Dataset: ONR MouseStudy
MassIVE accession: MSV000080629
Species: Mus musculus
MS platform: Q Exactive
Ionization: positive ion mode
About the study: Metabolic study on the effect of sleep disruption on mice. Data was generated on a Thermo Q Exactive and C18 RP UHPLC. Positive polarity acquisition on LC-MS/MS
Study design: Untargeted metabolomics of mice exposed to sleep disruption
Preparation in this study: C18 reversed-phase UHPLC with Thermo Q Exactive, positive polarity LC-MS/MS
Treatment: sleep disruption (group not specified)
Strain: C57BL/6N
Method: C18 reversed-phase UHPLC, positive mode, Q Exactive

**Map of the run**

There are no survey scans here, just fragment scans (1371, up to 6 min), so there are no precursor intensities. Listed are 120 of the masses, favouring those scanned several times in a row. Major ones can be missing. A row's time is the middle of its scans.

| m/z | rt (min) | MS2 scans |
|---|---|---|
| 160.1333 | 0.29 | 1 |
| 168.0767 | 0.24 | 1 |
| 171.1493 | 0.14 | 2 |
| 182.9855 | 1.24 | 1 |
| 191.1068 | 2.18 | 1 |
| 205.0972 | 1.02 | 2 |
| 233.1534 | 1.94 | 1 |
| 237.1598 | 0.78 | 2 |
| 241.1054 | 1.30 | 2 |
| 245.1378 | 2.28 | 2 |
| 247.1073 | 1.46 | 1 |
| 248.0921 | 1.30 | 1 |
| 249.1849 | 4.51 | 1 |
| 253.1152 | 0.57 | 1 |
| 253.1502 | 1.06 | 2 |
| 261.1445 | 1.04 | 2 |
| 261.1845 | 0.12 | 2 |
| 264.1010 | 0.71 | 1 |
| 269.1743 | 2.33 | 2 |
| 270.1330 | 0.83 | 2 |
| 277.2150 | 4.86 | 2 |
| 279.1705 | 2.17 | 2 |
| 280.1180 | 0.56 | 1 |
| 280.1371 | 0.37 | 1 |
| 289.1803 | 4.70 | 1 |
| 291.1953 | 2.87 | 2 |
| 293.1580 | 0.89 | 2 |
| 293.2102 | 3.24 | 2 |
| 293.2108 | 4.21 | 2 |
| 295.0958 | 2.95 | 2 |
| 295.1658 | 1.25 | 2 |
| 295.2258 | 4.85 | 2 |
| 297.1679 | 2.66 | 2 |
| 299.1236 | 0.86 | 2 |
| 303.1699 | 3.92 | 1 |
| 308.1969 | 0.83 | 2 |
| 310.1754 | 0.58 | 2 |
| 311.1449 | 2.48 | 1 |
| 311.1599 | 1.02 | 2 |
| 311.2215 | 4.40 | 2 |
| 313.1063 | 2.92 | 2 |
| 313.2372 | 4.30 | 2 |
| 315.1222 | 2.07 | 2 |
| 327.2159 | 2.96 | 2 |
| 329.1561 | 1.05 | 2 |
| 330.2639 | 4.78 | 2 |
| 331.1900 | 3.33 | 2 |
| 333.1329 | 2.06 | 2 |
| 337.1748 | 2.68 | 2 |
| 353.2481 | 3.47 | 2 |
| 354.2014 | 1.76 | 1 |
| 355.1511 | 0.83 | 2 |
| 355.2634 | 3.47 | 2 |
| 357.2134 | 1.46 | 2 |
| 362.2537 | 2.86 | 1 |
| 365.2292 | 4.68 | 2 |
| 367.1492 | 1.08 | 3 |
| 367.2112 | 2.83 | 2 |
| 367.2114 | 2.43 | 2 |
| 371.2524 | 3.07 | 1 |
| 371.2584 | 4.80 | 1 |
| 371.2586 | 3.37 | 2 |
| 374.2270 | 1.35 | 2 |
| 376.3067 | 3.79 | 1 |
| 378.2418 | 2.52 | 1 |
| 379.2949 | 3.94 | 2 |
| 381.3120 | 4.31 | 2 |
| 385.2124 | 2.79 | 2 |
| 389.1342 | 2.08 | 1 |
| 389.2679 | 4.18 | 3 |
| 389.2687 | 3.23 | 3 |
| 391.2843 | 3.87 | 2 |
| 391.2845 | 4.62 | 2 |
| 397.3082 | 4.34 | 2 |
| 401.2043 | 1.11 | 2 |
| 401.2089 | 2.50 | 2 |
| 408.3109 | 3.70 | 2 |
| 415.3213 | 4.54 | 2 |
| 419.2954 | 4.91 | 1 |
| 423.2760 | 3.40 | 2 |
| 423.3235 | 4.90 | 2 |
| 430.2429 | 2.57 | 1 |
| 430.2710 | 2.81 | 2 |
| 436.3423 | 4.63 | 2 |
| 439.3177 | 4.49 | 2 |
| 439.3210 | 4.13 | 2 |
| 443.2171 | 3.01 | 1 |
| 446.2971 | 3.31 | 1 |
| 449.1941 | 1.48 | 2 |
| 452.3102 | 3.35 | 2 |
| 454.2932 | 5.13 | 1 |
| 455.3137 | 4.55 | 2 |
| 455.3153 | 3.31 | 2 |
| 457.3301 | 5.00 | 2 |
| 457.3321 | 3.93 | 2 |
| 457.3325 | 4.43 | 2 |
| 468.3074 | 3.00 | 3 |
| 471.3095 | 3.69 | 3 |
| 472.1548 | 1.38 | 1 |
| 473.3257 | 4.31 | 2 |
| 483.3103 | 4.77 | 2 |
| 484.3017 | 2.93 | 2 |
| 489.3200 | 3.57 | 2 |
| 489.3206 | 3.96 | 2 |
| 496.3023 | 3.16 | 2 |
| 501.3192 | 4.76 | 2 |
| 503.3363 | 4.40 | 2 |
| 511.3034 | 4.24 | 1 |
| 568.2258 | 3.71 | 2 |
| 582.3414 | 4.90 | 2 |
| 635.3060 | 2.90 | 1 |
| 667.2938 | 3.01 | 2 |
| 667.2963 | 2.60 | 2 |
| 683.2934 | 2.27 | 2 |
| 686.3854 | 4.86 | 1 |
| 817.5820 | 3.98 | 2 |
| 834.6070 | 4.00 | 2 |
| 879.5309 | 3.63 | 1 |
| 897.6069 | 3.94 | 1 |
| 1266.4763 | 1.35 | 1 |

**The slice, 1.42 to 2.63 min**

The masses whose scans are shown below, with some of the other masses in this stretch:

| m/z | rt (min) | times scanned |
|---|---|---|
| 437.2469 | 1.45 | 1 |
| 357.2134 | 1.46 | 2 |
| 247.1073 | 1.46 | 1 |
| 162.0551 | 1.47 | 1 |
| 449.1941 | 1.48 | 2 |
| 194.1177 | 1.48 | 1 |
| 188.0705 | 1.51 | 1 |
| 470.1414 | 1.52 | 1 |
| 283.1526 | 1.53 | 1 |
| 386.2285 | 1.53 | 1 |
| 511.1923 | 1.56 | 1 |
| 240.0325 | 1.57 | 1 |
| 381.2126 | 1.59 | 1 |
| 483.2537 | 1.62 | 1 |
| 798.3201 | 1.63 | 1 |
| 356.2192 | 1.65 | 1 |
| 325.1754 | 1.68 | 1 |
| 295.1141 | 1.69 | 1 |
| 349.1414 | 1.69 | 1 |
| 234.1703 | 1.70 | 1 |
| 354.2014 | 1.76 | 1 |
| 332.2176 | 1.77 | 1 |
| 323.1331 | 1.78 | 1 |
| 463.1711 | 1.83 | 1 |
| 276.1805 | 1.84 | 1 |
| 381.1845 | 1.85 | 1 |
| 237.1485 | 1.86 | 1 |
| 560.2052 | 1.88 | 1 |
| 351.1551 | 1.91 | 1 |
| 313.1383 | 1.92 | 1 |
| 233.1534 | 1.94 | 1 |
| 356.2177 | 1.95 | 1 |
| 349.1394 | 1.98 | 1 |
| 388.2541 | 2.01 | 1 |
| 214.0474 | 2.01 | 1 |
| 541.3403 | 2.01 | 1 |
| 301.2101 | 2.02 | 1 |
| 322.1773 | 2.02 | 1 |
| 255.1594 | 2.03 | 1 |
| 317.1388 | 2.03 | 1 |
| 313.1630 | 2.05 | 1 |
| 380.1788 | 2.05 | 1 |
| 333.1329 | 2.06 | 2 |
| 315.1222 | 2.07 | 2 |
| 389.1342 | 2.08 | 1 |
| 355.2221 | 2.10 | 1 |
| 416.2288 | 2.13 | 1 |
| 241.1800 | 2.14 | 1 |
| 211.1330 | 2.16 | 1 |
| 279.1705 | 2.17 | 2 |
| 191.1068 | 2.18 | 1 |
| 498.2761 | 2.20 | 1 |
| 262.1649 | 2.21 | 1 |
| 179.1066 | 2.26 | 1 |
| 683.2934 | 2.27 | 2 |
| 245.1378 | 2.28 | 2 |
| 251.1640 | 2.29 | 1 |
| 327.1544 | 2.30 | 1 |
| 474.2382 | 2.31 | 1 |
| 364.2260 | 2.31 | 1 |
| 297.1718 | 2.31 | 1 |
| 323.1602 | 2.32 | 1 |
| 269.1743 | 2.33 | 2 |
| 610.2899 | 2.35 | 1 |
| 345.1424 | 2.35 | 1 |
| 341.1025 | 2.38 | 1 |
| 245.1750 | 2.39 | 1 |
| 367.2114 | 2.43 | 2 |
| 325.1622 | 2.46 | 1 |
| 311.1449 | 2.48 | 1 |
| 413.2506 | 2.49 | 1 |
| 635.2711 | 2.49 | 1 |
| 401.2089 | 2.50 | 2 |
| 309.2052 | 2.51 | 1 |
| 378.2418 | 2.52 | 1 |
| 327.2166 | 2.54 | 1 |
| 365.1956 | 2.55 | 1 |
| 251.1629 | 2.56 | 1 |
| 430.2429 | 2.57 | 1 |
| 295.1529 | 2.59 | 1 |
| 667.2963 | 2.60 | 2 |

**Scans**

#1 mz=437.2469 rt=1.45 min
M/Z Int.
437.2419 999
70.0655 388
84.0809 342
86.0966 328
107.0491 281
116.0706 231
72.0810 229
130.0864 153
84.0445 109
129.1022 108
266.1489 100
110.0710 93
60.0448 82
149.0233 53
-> Ranked ion formulas (unconfirmed): C23H37N2O4S+, score 0.29. Small ions: 130.0864 C6H12NO2+, 116.0706 C5H10NO2+, 110.0710 C5H8N3+, 86.0966 C5H12N+, 84.0809 C5H10N+, 84.0445 C4H6NO+, 72.0810 C4H10N+, 70.0655 C4H8N+, 60.0448 C2H6NO+. Commonly read as 110.0710 (histidine immonium), 86.0966 (leucine or isoleucine immonium), 84.0809 (lysine or pipecolate immonium), though other structures fit.

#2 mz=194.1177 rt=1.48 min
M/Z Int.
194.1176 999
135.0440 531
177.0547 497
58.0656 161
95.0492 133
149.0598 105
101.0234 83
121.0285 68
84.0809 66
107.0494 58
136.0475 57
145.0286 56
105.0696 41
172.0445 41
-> Best ion formula, uncertain: C11H16NO2+. Estimated probability 0.79.
Assigned peaks: m/z 194.1176 precursor | m/z 149.0598 C9H9O2+ (C2H7N lost) | m/z 135.0440 C8H7O2+ (C3H9N lost) | m/z 121.0285 C7H5O2+ (C4H11N lost) | m/z 107.0494 C7H7O+ (C4H9NO lost) | m/z 105.0696 C8H9+ (C3H7NO2 lost) | m/z 95.0492 C6H7O+ (C5H9NO lost) | m/z 84.0809 C5H10N+ (C6H6O2 lost) | m/z 58.0656 C3H8N+ (C8H8O2 lost)
Candidates for C11H16NO2 [M]+, with the chance of each: 16% (4-carboxyphenyl)methyl-trimethylazanium, C[N+](C)(C)Cc1ccc(C(=O)O)cc1 | 84% something else

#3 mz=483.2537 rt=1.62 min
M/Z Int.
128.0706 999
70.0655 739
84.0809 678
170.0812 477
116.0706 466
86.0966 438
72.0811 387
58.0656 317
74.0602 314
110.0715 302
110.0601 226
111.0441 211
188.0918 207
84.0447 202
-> Ranked ion formulas (unconfirmed): C20H39N2O11+, score 0.20. Small ions: 116.0706 C5H10NO2+, 86.0966 C5H12N+, 84.0809 C5H10N+, 84.0447 C4H6NO+, 74.0602 C3H8NO+, 72.0811 C4H10N+, 70.0655 C4H8N+, 58.0656 C3H8N+. Commonly read as 84.0809 (lysine or pipecolate immonium), 84.0447 (glutamate or glutamine fragment), 70.0655 (proline immonium), though other structures fit.

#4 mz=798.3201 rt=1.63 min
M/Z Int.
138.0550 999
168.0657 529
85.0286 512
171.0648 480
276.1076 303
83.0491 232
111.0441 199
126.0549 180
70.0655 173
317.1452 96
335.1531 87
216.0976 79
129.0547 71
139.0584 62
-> Small ions: 85.0286 C4H5O2+, 70.0655 C4H8N+. Commonly read as 70.0655 (proline immonium), though other structures fit.

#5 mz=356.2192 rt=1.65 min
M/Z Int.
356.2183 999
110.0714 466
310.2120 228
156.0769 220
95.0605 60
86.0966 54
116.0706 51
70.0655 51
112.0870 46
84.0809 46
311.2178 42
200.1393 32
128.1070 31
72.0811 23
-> Likely formula C17H29N3O5 ([M+H]+, ion C17H30N3O5+). Estimated probability 0.84.
Assigned peaks: m/z 356.2183 precursor | m/z 310.2120 C16H28N3O3+ (CH2O2 lost) | m/z 200.1393 C9H18N3O2+ (C8H12O3 lost) | m/z 156.0769 C6H10N3O2+ | m/z 128.1070 C7H14NO+ | m/z 116.0706 C5H10NO2+ | m/z 112.0870 C5H10N3+ | m/z 110.0714 C5H8N3+ | m/z 95.0605 C5H7N2+ | m/z 86.0966 C5H12N+ | m/z 84.0809 C5H10N+ | m/z 72.0811 C4H10N+ | m/z 70.0655 C4H8N+

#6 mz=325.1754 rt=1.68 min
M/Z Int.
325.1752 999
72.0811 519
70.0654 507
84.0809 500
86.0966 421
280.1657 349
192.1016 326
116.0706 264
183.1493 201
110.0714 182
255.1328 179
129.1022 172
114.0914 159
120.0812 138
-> Best ion formula, uncertain: C16H25N2O5+. Estimated probability 0.64.
Assigned peaks: m/z 325.1752 precursor | m/z 255.1328 C12H19N2O4+ (C4H6O lost) | m/z 192.1016 C11H14NO2+ (C5H11NO3 lost) | m/z 183.1493 C10H19N2O+ (C6H6O4 lost) | m/z 129.1022 C6H13N2O+ (C10H12O4 lost) | m/z 120.0812 C8H10N+ | m/z 116.0706 C5H10NO2+ | m/z 114.0914 C6H12NO+ | m/z 86.0966 C5H12N+ | m/z 84.0809 C5H10N+ | m/z 72.0811 C4H10N+ | m/z 70.0654 C4H8N+

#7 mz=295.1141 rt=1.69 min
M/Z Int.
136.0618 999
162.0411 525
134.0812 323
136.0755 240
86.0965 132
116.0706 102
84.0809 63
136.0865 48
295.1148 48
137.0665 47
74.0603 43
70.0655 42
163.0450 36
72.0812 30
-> Likely formula C11H14N6O4 ([M+H]+, ion C11H15N6O4+). Estimated probability 0.96.
Assigned peaks: m/z 295.1148 precursor | m/z 162.0411 C6H4N5O+ (C5H11NO3 lost) | m/z 136.0865 C7H10N3+ (C4H5N3O4 lost) | m/z 136.0755 C8H10NO+ (C3H5N5O3 lost) | m/z 136.0618 C5H6N5+ (C6H9NO4 lost) | m/z 134.0812 C5H12NO3+ (C6H3N5O lost) | m/z 116.0706 C5H10NO2+ (C6H5N5O2 lost) | m/z 86.0965 C5H12N+ | m/z 84.0809 C5H10N+ | m/z 74.0603 C3H8NO+ | m/z 70.0655 C4H8N+
Candidates for C11H14N6O4 [M+H]+, with the chance of each: 21% COC(=O)C(NC(=O)Nc1ncnc2nc[nH]c12)C(C)O (in silico) | 79% something else

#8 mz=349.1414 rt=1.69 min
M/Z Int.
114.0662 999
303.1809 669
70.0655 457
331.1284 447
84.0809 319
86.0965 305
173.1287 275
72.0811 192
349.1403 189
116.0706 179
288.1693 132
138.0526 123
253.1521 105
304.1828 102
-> Small ions: 116.0706 C5H10NO2+, 86.0965 C5H12N+, 84.0809 C5H10N+, 72.0811 C4H10N+, 70.0655 C4H8N+. Commonly read as 86.0965 (leucine or isoleucine immonium), 84.0809 (lysine or pipecolate immonium), 70.0655 (proline immonium), though other structures fit.

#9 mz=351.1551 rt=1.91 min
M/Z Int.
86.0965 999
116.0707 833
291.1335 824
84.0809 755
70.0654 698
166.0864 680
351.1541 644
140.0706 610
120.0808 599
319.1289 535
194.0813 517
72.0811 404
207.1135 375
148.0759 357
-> Best ion formula, uncertain: C17H23N2O6+. Estimated probability 0.78.
Assigned peaks: m/z 351.1541 precursor | m/z 319.1289 C16H19N2O5+ (CH4O lost) | m/z 291.1335 C15H19N2O4+ (C2H4O2 lost) | m/z 207.1135 C11H15N2O2+ (C6H8O4 lost) | m/z 194.0813 C10H12NO3+ (C7H11NO3 lost) | m/z 166.0864 C9H12NO2+ (C8H11NO4 lost) | m/z 148.0759 C9H10NO+ | m/z 140.0706 C7H10NO2+ | m/z 120.0808 C8H10N+ | m/z 116.0707 C5H10NO2+ | m/z 86.0965 C5H12N+ | m/z 84.0809 C5H10N+ | m/z 72.0811 C4H10N+ | m/z 70.0654 C4H8N+

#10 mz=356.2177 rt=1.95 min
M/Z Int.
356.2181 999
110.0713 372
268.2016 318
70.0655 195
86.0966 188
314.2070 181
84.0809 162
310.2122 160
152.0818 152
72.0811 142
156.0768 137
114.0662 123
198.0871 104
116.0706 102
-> Best ion formula, uncertain: C17H30N3O5+. Estimated probability 0.78.
Assigned peaks: m/z 356.2181 precursor | m/z 314.2070 C15H28N3O4+ (C2H2O lost) | m/z 310.2122 C16H28N3O3+ (CH2O2 lost) | m/z 268.2016 C14H26N3O2+ (C3H4O3 lost) | m/z 198.0871 C8H12N3O3+ (C9H18O2 lost) | m/z 156.0768 C6H10N3O2+ | m/z 152.0818 C7H10N3O+ | m/z 116.0706 C5H10NO2+ | m/z 114.0662 C4H8N3O+ | m/z 110.0713 C5H8N3+ | m/z 86.0966 C5H12N+ | m/z 84.0809 C5H10N+ | m/z 72.0811 C4H10N+ | m/z 70.0655 C4H8N+

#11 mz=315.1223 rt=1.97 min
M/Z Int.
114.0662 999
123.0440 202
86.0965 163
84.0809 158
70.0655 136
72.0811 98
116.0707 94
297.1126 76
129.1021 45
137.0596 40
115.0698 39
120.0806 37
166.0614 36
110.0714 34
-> Small ions: 116.0707 C5H10NO2+, 86.0965 C5H12N+, 84.0809 C5H10N+, 72.0811 C4H10N+, 70.0655 C4H8N+. Commonly read as 86.0965 (leucine or isoleucine immonium), 84.0809 (lysine or pipecolate immonium), though other structures fit.

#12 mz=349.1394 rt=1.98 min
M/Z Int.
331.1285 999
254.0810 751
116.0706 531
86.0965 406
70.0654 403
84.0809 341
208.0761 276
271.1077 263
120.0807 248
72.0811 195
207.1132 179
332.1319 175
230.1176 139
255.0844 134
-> Level 4: C17H20N2O6 | [M+H]+.
Assigned peaks: m/z 331.1285 C17H19N2O5+ (H2O lost) | m/z 271.1077 C15H15N2O3+ (C2H6O3 lost) | m/z 254.0810 C15H12NO3+ | m/z 230.1176 C14H16NO2+ (C3H5NO4 lost) | m/z 208.0761 C14H10NO+ | m/z 207.1132 C11H15N2O2+ (C6H6O4 lost) | m/z 120.0807 C8H10N+ | m/z 116.0706 C5H10NO2+ | m/z 86.0965 C5H12N+ | m/z 84.0809 C5H10N+ | m/z 72.0811 C4H10N+ | m/z 70.0654 C4H8N+

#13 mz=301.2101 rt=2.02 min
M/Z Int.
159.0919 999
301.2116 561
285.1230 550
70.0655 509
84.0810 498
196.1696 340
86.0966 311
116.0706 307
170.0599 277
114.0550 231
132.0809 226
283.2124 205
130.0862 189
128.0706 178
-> Likely formula C15H28N2O4 ([M+H]+, ion C15H29N2O4+). Estimated probability 0.84.
Assigned peaks: m/z 301.2116 precursor | m/z 196.1696 C12H22NO+ (C3H7NO3 lost) | m/z 159.0919 C10H11N2+ | m/z 132.0809 C9H10N+ | m/z 130.0862 C6H12NO2+ (C9H17NO2 lost) | m/z 128.0706 C6H10NO2+ (C9H19NO2 lost) | m/z 116.0706 C5H10NO2+ (C10H19NO2 lost) | m/z 114.0550 C5H8NO2+ (C10H21NO2 lost) | m/z 86.0966 C5H12N+ | m/z 84.0810 C5H10N+ | m/z 70.0655 C4H8N+
Candidates for C15H28N2O4 [M+H]+, with the chance of each: 15% CCCCCCC(=O)NCCCCC(NC(C)=O)C(=O)O (in silico) | 3% CCCCCCC(=O)NC(CCCCNC(C)=O)C(=O)O (in silico) | 82% something else

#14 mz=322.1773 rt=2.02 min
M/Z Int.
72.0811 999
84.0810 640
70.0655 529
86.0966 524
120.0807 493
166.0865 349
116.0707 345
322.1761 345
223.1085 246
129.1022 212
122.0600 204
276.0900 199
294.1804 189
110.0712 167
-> Likely formula C16H23N3O4 ([M+H]+, ion C16H24N3O4+). Estimated probability 0.92.
Assigned peaks: m/z 322.1761 precursor | m/z 294.1804 C15H24N3O3+ (CO lost) | m/z 223.1085 C11H15N2O3+ (C5H9NO lost) | m/z 166.0865 C9H12NO2+ (C7H12N2O2 lost) | m/z 129.1022 C6H13N2O+ (C10H11NO3 lost) | m/z 122.0600 C7H8NO+ | m/z 120.0807 C8H10N+ | m/z 116.0707 C5H10NO2+ | m/z 110.0712 C5H8N3+ | m/z 86.0966 C5H12N+ | m/z 84.0810 C5H10N+ | m/z 72.0811 C4H10N+ | m/z 70.0655 C4H8N+
Candidates for C16H23N3O4 [M+H]+, with the chance of each: 48% Val-Gly-Phe, CC(C)C(N)C(=O)NCC(=O)NC(Cc1ccccc1)C(=O)O | 52% something else

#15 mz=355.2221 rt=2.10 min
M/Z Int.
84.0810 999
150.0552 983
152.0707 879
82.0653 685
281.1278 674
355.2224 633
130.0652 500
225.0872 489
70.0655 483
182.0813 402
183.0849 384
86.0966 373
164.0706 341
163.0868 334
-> Best ion formula, uncertain: C18H31N2O5+. Estimated probability 0.55.
Assigned peaks: m/z 355.2224 precursor | m/z 225.0872 C10H13N2O4+ (C8H18O lost) | m/z 182.0813 C9H12NO3+ (C9H19NO2 lost) | m/z 164.0706 C9H10NO2+ (C9H21NO3 lost) | m/z 163.0868 C9H11N2O+ (C9H20O4 lost) | m/z 152.0707 C8H10NO2+ | m/z 150.0552 C8H8NO2+ | m/z 130.0652 C9H8N+ | m/z 86.0966 C5H12N+ | m/z 84.0810 C5H10N+ | m/z 82.0653 C5H8N+ | m/z 70.0655 C4H8N+

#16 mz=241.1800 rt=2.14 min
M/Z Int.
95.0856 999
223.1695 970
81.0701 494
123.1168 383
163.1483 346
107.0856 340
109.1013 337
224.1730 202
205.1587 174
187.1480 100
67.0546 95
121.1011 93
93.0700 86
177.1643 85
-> Likely formula C14H24O3 ([M+H]+, ion C14H25O3+). Estimated probability 0.70.
Assigned peaks: m/z 223.1695 C14H23O2+ (H2O lost) | m/z 205.1587 C14H21O+ (2 H2O lost) | m/z 187.1480 C14H19+ (3 H2O lost) | m/z 177.1643 C13H21+ (CH2O2 + H2O lost) | m/z 163.1483 C12H19+ (C2H6O3 lost) | m/z 123.1168 C9H15+ (C5H10O3 lost) | m/z 109.1013 C8H13+ (C6H12O3 lost) | m/z 107.0856 C8H11+ (C6H14O3 lost) | m/z 95.0856 C7H11+ (C7H14O3 lost) | m/z 93.0700 C7H9+ (C7H16O3 lost) | m/z 81.0701 C6H9+ (C8H16O3 lost) | m/z 67.0546 C5H7+ (C9H18O3 lost)

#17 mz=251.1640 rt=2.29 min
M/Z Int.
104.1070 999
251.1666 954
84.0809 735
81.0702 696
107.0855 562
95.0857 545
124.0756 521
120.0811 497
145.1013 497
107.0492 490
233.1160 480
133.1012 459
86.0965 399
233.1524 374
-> Small ions: 145.1013 C11H13+, 107.0855 C8H11+, 107.0492 C7H7O+, 104.1070 C5H14NO+, 95.0857 C7H11+, 86.0965 C5H12N+, 84.0809 C5H10N+, 81.0702 C6H9+. Commonly read as 104.1070 (choline), 86.0965 (leucine or isoleucine immonium), 84.0809 (lysine or pipecolate immonium), though other structures fit.

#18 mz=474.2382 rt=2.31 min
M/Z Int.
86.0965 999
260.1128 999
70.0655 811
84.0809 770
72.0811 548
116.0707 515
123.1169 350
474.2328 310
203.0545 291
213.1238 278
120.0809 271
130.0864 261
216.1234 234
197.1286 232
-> Small ions: 130.0864 C6H12NO2+, 123.1169 C9H15+, 120.0809 C8H10N+, 116.0707 C5H10NO2+, 86.0965 C5H12N+, 84.0809 C5H10N+, 72.0811 C4H10N+, 70.0655 C4H8N+. Commonly read as 120.0809 (phenylalanine immonium), 86.0965 (leucine or isoleucine immonium), 84.0809 (lysine or pipecolate immonium), though other structures fit.

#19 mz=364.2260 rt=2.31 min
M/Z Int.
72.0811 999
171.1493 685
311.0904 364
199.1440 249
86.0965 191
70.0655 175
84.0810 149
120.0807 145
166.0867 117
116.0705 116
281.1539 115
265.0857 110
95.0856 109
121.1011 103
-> Small ions: 120.0807 C8H10N+, 116.0705 C5H10NO2+, 95.0856 C7H11+, 86.0965 C5H12N+, 84.0810 C5H10N+, 72.0811 C4H10N+, 70.0655 C4H8N+. Commonly read as 86.0965 (leucine or isoleucine immonium), 70.0655 (proline immonium), though other structures fit.

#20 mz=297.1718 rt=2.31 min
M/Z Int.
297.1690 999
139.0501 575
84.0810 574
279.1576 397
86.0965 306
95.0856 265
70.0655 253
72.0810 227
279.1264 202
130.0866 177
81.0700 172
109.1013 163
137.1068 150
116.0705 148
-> Small ions: 137.1068 C8H13N2+, 109.1013 C8H13+, 95.0856 C7H11+, 86.0965 C5H12N+, 84.0810 C5H10N+, 81.0700 C6H9+, 72.0810 C4H10N+, 70.0655 C4H8N+. Commonly read as 86.0965 (leucine or isoleucine immonium), 84.0810 (lysine or pipecolate immonium), 70.0655 (proline immonium), though other structures fit.

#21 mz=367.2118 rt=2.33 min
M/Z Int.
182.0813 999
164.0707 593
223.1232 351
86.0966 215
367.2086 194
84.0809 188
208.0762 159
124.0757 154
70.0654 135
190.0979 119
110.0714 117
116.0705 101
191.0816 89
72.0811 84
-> Small ions: 116.0705 C5H10NO2+, 86.0966 C5H12N+, 84.0809 C5H10N+, 72.0811 C4H10N+, 70.0654 C4H8N+. Commonly read as 86.0966 (leucine or isoleucine immonium), 84.0809 (lysine or pipecolate immonium), though other structures fit.

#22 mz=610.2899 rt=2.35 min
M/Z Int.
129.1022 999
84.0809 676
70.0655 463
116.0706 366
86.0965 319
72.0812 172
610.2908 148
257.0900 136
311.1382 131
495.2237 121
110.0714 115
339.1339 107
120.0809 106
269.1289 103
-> Likely formula C31H39N5O8 ([M+H]+, ion C31H40N5O8+). Estimated probability 0.96. Likely class: Carboxylic acids and derivatives.
Assigned peaks: m/z 610.2908 precursor | m/z 495.2237 C26H31N4O6+ (C5H9NO2 lost) | m/z 339.1339 C19H19N2O4+ | m/z 311.1382 C18H19N2O3+ | m/z 269.1289 C16H17N2O2+ | m/z 129.1022 C6H13N2O+ | m/z 120.0809 C8H10N+ | m/z 116.0706 C5H10NO2+ | m/z 110.0714 C5H8N3+ | m/z 86.0965 C5H12N+ | m/z 84.0809 C5H10N+ | m/z 72.0812 C4H10N+ | m/z 70.0655 C4H8N+

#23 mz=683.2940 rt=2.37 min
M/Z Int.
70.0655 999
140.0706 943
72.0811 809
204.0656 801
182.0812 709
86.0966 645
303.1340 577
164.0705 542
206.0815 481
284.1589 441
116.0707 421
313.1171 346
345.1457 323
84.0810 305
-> Small ions: 116.0707 C5H10NO2+, 86.0966 C5H12N+, 84.0810 C5H10N+, 72.0811 C4H10N+, 70.0655 C4H8N+. Commonly read as 86.0966 (leucine or isoleucine immonium), 84.0810 (lysine or pipecolate immonium), 70.0655 (proline immonium), though other structures fit.

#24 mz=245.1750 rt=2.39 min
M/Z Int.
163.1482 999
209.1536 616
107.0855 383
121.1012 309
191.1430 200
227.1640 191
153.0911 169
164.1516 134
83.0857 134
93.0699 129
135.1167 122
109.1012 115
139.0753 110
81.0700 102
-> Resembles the [M+H]+ spectrum of 3-hydroxylauric acid (CCCCCCCCCC(O)CC(=O)O, m/z 217.1798); the precursor differs by +CO. So [M+H]+ of C13H24O4. Treat the relationship as a lead only.
Assigned peaks: m/z 227.1640 C13H23O3+ (H2O lost) | m/z 209.1536 C13H21O2+ (2 H2O lost) | m/z 191.1430 C13H19O+ (3 H2O lost) | m/z 163.1482 C12H19+ | m/z 135.1167 C10H15+ | m/z 109.1012 C8H13+ (C5H12O4 lost) | m/z 107.0855 C8H11+ | m/z 93.0699 C7H9+ | m/z 83.0857 C6H11+ (C7H14O4 lost) | m/z 81.0700 C6H9+ (C7H16O4 lost)

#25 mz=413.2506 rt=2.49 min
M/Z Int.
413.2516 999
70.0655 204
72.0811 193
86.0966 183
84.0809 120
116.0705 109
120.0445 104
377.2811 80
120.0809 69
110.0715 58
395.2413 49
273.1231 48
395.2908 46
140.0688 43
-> Neutral losses: H2O to 395.2413. Small ions: 120.0809 C8H10N+, 116.0705 C5H10NO2+, 86.0966 C5H12N+, 84.0809 C5H10N+, 72.0811 C4H10N+, 70.0655 C4H8N+. Commonly read as 120.0809 (phenylalanine immonium), 86.0966 (leucine or isoleucine immonium), 84.0809 (lysine or pipecolate immonium), though other structures fit.

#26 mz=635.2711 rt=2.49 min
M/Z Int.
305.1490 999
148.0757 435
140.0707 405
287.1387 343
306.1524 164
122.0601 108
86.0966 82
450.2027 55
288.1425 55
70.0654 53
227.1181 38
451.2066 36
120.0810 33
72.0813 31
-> Likely formula C33H38N4O9 ([M+H]+, ion C33H39N4O9+). This scan alone may not settle the call. Estimated probability 0.80.
Assigned peaks: m/z 450.2027 C25H28N3O5+ (C8H11NO4 lost) | m/z 305.1490 C16H21N2O4+ | m/z 287.1387 C16H19N2O3+ | m/z 148.0757 C9H10NO+ | m/z 140.0707 C7H10NO2+ | m/z 122.0601 C7H8NO+ | m/z 86.0966 C5H12N+ | m/z 70.0654 C4H8N+

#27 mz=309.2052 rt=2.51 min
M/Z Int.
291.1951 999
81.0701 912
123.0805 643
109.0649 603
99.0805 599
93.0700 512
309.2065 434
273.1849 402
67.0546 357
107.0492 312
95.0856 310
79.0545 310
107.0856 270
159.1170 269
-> Neutral losses: H2O to 291.1951, 2 H2O to 273.1849. Small ions: 159.1170 C12H15+, 107.0856 C8H11+, 95.0856 C7H11+, 93.0700 C7H9+, 81.0701 C6H9+, 79.0545 C6H7+, 67.0546 C5H7+.

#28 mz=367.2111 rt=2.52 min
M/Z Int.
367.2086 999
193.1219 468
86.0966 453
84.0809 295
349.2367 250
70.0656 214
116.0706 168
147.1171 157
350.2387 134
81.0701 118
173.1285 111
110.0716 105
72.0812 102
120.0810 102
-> Small ions: 147.1171 C11H15+, 120.0810 C8H10N+, 116.0706 C5H10NO2+, 86.0966 C5H12N+, 84.0809 C5H10N+, 81.0701 C6H9+, 72.0812 C4H10N+, 70.0656 C4H8N+. Commonly read as 120.0810 (phenylalanine immonium), 86.0966 (leucine or isoleucine immonium), 84.0809 (lysine or pipecolate immonium), though other structures fit.

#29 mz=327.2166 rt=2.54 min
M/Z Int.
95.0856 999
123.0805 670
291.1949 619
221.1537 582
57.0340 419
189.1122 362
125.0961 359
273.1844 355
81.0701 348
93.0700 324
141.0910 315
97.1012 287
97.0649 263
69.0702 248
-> Neutral losses: 2 H2O to 291.1949, 3 H2O to 273.1844. Small ions: 97.1012 C7H13+, 95.0856 C7H11+, 93.0700 C7H9+, 81.0701 C6H9+, 69.0702 C5H9+, 57.0340 C3H5O+.

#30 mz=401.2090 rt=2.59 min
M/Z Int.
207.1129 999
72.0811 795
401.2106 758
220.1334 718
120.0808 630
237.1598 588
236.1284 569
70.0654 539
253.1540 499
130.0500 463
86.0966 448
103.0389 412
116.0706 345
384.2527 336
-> Ranked ion formulas (unconfirmed): C19H33N2O5S+, score 0.25; C22H29N2O5+, score 0.10. Small ions: 130.0500 C5H8NO3+, 120.0808 C8H10N+, 116.0706 C5H10NO2+, 103.0389 C4H7O3+, 86.0966 C5H12N+, 72.0811 C4H10N+, 70.0654 C4H8N+. Commonly read as 120.0808 (phenylalanine immonium), 86.0966 (leucine or isoleucine immonium), 70.0654 (proline immonium), though other structures fit.

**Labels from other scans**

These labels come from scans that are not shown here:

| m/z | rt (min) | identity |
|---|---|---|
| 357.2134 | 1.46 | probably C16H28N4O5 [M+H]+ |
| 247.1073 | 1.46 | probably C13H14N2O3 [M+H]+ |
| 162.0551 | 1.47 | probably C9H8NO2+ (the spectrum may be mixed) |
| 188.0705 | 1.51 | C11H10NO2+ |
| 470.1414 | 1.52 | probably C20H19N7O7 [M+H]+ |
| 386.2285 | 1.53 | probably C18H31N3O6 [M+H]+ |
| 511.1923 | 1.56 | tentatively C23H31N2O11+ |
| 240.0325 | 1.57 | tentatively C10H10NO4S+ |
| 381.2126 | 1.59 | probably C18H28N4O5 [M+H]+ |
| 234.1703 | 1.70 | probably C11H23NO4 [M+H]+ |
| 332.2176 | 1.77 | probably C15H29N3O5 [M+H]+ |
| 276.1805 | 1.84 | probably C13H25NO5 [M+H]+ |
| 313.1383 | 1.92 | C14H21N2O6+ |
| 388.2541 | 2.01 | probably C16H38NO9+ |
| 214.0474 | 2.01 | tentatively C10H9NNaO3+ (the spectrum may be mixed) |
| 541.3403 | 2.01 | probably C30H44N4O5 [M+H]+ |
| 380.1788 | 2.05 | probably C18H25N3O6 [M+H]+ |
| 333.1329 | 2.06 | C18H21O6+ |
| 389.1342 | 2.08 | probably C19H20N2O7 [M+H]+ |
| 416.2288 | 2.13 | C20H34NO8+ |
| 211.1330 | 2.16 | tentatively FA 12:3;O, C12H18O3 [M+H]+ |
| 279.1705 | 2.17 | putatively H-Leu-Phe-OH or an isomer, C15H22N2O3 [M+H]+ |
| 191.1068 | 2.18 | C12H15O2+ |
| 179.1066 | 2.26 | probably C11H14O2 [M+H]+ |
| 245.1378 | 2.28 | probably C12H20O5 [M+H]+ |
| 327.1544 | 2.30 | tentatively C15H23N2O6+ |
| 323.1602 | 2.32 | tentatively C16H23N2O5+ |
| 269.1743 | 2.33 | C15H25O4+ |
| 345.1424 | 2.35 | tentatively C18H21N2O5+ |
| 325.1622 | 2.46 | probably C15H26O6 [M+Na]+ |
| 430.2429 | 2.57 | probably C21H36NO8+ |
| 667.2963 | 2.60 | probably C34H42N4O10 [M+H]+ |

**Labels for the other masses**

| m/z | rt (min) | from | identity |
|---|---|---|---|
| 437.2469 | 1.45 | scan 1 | unknown |
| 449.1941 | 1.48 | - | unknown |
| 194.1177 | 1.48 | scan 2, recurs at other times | tentatively C11H16NO2+ (perhaps background, or a peak's tail) |
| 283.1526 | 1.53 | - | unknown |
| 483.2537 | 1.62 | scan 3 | unknown |
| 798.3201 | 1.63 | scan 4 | unknown |
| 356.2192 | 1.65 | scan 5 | probably C17H29N3O5 [M+H]+ |
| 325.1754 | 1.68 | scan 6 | tentatively C16H25N2O5+ |
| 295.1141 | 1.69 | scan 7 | probably C11H14N6O4 [M+H]+ |
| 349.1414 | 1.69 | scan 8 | unknown |
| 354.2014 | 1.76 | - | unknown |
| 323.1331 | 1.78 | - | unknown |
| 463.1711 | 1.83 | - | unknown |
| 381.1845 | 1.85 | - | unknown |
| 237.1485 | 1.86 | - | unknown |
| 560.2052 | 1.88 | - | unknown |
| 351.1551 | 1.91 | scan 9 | tentatively C17H23N2O6+ |
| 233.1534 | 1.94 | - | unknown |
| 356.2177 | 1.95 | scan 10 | tentatively C17H30N3O5+ |
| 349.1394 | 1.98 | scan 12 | probably C17H20N2O6 [M+H]+ |
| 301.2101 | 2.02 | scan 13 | probably C15H28N2O4 [M+H]+ |
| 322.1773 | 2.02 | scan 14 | probably C16H23N3O4 [M+H]+ |
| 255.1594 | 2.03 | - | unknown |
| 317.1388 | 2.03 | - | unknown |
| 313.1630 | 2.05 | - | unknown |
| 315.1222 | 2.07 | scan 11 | unknown |
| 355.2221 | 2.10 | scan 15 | tentatively C18H31N2O5+ |
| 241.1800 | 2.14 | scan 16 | probably C14H24O3 [M+H]+ |
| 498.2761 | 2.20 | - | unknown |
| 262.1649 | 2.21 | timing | probably [M+NH4]+ of the molecule that gives 245.1378 (C12H20O5) |
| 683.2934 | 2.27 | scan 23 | unknown |
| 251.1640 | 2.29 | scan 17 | unknown |
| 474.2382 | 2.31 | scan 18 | unknown |
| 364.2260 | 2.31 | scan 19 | unknown |
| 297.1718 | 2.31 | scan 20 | unknown |
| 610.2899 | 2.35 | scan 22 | probably C31H39N5O8 [M+H]+ |
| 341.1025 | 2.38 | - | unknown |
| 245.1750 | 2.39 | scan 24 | probably C13H24O4 [M+H]+ |
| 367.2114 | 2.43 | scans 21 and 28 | unknown |
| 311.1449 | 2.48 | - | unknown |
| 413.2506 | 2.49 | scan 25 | unknown |
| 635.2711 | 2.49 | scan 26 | probably C33H38N4O9 [M+H]+ |
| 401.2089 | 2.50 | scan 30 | unknown |
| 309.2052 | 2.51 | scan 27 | unknown |
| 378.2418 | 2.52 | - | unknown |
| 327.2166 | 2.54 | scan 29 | unknown |
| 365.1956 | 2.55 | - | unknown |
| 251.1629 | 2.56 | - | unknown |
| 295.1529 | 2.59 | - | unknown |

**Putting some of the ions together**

- At 2.28 min, 2 masses probably come from one molecule, C12H20O5: 245.1378 [M+H]+ and 262.1649 [M+NH4]+.